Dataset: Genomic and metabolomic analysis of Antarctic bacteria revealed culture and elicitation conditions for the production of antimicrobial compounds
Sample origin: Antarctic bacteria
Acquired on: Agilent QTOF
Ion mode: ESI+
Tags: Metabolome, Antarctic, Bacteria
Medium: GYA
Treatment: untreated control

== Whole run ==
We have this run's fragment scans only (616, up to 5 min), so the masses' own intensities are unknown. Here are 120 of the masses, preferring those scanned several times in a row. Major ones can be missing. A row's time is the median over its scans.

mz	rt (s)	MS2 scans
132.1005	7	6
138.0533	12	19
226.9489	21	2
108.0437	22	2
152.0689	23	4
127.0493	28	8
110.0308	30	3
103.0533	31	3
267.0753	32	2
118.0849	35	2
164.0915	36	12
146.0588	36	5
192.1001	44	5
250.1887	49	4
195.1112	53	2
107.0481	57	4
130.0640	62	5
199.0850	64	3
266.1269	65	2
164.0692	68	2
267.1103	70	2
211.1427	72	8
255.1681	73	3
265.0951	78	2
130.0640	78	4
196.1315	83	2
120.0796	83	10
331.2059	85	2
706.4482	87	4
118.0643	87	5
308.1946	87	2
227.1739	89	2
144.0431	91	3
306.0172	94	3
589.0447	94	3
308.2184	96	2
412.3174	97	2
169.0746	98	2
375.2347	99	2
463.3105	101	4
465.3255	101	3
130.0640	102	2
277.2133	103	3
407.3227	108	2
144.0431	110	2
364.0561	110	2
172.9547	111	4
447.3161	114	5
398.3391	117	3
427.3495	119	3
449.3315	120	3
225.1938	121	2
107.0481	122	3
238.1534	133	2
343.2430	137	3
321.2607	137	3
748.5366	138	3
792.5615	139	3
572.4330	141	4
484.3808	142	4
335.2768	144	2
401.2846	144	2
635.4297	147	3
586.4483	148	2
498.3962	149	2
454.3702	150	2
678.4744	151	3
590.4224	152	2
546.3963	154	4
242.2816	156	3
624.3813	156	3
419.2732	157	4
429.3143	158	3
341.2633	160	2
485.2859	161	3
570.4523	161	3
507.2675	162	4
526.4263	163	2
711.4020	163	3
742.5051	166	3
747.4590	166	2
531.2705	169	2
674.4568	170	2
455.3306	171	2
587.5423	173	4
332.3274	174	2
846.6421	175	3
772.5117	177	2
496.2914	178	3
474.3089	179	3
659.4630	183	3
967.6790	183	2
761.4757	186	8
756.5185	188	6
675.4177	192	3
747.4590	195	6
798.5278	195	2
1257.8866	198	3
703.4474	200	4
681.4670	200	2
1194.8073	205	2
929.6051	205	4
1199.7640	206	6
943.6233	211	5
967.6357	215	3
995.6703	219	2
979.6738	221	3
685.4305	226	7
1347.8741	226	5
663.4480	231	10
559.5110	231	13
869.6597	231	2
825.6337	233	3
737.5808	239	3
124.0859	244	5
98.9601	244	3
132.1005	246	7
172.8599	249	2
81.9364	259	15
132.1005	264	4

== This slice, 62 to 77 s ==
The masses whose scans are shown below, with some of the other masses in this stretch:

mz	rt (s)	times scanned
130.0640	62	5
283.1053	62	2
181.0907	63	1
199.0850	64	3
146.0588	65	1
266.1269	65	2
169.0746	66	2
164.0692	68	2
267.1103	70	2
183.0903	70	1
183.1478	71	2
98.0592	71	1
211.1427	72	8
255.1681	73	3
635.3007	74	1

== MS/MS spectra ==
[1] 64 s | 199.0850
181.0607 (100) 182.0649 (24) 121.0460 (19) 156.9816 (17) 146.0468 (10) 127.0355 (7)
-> Composition C12H11N2O+; not identified further. This scan alone may not settle the call.

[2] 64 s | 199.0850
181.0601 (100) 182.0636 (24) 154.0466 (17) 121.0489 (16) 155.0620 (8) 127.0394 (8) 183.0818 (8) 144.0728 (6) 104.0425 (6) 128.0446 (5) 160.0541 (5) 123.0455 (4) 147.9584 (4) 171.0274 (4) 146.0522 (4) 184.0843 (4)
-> Composition C12H11N2O+; not identified further. This scan alone may not settle the call. Much of the strong signal is not assigned to this ion.

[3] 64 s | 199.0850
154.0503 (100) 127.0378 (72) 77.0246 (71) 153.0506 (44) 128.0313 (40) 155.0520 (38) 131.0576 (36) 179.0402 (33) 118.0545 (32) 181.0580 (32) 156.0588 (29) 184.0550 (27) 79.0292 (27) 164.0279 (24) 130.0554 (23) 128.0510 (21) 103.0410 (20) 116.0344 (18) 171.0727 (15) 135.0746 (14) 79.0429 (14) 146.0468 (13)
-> Composition C12H11N2O+; not identified further. This scan alone may not settle the call. Much of the strong signal is not assigned to this ion.

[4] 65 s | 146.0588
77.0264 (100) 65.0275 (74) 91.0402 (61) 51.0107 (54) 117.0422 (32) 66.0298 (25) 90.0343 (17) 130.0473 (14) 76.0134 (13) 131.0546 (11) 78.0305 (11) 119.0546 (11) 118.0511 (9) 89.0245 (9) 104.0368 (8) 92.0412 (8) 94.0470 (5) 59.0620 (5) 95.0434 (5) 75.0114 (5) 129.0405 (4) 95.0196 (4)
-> Ion formula probably C9H8NO+. This scan alone may not settle the call. Confidence 0.80.
Peak formulas, by exact mass:
  90.0343 = C6H4N+

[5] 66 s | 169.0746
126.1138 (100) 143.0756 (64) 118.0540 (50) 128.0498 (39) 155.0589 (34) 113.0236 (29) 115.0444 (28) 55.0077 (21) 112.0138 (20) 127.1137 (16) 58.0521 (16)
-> Composition C11H9N2+; not identified further. This scan alone may not settle the call.

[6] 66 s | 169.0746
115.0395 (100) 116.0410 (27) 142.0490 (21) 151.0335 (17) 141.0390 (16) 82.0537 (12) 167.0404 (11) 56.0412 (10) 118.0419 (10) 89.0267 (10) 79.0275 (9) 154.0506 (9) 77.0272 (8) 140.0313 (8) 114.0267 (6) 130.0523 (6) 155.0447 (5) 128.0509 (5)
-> Composition C11H9N2+; not identified further. This scan alone may not settle the call.

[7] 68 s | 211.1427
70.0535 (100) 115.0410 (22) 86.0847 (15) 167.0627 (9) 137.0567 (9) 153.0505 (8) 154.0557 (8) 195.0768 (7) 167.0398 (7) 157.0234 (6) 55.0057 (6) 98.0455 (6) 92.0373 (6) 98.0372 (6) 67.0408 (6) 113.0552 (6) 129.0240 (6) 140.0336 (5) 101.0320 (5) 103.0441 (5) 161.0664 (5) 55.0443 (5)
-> C11H19N2O2+; most likely C11H18N2O2 as [M+H]+. No structure assigned. This scan alone may not settle the call. Confidence 0.81.

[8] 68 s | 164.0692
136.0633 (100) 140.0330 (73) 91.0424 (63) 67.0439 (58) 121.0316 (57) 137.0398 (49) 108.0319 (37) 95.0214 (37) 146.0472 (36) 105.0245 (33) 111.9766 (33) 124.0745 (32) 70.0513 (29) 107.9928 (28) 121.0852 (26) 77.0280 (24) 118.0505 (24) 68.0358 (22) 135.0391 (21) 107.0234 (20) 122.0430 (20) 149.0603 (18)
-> Ion formula probably C9H10NO2+. This scan alone may not settle the call. Much of the strong signal is not assigned to this ion.

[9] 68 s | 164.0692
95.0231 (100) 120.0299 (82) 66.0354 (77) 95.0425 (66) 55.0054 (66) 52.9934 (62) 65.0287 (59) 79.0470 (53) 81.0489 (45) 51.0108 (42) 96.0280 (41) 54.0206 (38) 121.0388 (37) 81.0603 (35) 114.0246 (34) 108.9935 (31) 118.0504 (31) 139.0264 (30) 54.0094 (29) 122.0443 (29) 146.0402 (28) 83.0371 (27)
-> Ion formula probably C9H10NO2+. This scan alone may not settle the call. Much of the strong signal is not assigned to this ion.

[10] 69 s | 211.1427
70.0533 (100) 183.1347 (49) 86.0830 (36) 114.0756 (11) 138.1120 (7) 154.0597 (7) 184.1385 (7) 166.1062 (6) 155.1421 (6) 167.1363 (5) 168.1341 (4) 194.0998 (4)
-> C11H19N2O2+; most likely C11H18N2O2 as [M+H]+. No structure assigned. This scan alone may not settle the call. Confidence 0.81.
Peak formulas, by exact mass:
  155.1421 = C10H19O+

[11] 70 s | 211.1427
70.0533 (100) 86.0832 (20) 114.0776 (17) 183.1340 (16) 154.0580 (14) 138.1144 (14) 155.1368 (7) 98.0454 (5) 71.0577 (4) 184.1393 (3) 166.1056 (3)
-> C11H19N2O2+; most likely C11H18N2O2 as [M+H]+. No structure assigned. This scan alone may not settle the call. Confidence 0.81.

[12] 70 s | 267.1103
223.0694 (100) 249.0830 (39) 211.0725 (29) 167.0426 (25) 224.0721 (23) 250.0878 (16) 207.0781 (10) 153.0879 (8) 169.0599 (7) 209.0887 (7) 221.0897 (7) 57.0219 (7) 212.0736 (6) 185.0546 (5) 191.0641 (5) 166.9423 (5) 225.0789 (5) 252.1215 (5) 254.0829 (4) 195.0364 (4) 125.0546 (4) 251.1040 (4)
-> Ion formula probably C16H15N2O2+. This scan alone may not settle the call. Much of the strong signal is not assigned to this ion.

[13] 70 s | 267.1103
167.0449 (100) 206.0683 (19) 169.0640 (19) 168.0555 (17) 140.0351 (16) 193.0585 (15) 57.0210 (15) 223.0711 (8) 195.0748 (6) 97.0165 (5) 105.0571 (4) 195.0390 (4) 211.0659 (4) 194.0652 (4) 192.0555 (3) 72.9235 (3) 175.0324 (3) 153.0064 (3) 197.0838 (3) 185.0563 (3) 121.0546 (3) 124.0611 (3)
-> Ion formula probably C16H15N2O2+. This scan alone may not settle the call. Much of the strong signal is not assigned to this ion.

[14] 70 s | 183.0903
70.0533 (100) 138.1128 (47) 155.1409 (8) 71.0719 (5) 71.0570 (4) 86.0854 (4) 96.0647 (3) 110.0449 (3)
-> [M+H]+ of C12H10N2; a weak lead is Harman, Cc1nccc2c1[nH]c1ccccc12 or something close to it. This scan alone may not settle the call. Confidence 0.60.
Structure candidates for C12H10N2 [M+H]+, most likely first:
  Harman, Cc1nccc2c1[nH]c1ccccc12, p=39%
  Marinoquinoline A, Cc1nc2ccccc2c2cc[nH]c12, p=7%
  not listed, p=54%

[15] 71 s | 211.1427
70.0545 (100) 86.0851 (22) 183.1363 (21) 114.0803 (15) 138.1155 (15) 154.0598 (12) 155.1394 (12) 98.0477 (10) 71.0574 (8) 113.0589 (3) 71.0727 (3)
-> Ion formula probably C11H19N2O2+. This scan alone may not settle the call. Much of the strong signal is not assigned to this ion.

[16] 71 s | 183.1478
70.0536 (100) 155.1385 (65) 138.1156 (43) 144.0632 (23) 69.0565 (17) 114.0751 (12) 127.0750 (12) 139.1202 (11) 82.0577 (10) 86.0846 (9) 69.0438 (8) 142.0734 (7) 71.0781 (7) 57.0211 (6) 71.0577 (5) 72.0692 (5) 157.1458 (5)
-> C10H19N2O+; most likely C10H18N2O as [M+H]+. No structure assigned. This scan alone may not settle the call. Confidence 0.81.
Peak formulas, by exact mass:
  69.0438 = C3H5N2+

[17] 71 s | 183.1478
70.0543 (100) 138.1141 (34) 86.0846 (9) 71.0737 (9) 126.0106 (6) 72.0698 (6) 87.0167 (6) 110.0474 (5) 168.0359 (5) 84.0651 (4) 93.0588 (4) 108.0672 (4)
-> Ion formula probably C10H19N2O+. This scan alone may not settle the call. Much of the strong signal is not assigned to this ion.

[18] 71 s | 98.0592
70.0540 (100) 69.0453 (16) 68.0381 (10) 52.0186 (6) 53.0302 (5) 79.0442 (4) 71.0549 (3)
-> Ion formula probably C5H8NO+. This scan alone may not settle the call. Much of the strong signal is not assigned to this ion.

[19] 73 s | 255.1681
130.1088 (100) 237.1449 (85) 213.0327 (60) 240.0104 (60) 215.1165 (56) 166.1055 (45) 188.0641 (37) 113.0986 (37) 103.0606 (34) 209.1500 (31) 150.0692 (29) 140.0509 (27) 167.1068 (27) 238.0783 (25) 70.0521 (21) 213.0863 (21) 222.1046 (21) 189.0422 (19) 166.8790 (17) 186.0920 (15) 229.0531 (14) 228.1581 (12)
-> Composition C13H23N2O3+; not identified further. This scan alone may not settle the call.

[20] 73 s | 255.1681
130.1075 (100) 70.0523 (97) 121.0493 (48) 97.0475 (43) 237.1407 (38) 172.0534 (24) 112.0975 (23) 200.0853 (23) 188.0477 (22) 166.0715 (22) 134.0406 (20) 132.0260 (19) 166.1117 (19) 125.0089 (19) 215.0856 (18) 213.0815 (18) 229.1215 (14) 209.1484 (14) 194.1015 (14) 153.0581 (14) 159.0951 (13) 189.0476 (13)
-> Composition C13H23N2O3+; not identified further. This scan alone may not settle the call. Much of the strong signal is not assigned to this ion.

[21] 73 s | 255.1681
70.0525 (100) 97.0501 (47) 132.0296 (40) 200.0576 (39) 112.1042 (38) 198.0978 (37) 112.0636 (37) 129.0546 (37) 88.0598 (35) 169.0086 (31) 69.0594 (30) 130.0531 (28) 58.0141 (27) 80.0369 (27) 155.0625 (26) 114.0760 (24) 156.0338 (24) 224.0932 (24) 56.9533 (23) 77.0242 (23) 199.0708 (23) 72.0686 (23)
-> Composition C13H23N2O3+; not identified further. This scan alone may not settle the call. Much of the strong signal is not assigned to this ion.

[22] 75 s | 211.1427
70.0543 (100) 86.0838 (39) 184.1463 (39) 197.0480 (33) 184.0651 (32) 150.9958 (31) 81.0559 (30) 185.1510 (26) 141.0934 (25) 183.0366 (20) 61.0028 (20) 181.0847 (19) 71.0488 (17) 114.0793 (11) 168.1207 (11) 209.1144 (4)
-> Ion formula probably C11H19N2O2+. This scan alone may not settle the call.

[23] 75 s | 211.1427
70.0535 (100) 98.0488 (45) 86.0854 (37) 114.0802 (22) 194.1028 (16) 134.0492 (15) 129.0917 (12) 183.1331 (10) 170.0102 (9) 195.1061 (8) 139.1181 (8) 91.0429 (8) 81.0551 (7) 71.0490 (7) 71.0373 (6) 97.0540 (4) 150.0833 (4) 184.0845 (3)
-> Ion formula probably C11H19N2O2+. This scan alone may not settle the call.

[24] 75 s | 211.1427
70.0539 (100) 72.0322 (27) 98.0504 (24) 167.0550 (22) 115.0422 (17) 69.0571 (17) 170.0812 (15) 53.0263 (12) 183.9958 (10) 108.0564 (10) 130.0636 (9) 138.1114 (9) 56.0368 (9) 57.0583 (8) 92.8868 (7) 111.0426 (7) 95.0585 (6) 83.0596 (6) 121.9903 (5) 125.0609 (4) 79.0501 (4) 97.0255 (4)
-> Ion formula probably C11H19N2O2+. This scan alone may not settle the call. Confidence 0.84.
Peak formulas, by exact mass:
  130.0636 = C9H8N+
  125.0609 = C7H9O2+
  111.0426 = C6H7O2+
  95.0585 = C5H7N2+
  83.0596 = C4H7N2+

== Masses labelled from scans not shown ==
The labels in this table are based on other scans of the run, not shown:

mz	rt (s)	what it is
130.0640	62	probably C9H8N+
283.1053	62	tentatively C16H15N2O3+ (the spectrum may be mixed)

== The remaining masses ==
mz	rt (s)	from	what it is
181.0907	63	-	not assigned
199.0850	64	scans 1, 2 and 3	probably C12H11N2O+
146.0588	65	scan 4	tentatively C9H8NO+
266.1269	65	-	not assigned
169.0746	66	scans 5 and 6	probably C11H9N2+
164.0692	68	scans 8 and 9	tentatively C9H10NO2+ (the spectrum may be mixed)
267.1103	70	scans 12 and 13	tentatively C16H15N2O2+ (the spectrum may be mixed)
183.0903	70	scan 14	tentatively Harman or an isomer, C12H10N2 [M+H]+
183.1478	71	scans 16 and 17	probably C10H18N2O [M+H]+
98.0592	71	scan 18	tentatively C5H8NO+ (the spectrum may be mixed)
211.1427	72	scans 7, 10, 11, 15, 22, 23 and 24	probably C11H18N2O2 [M+H]+
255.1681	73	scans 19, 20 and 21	probably C13H23N2O3+
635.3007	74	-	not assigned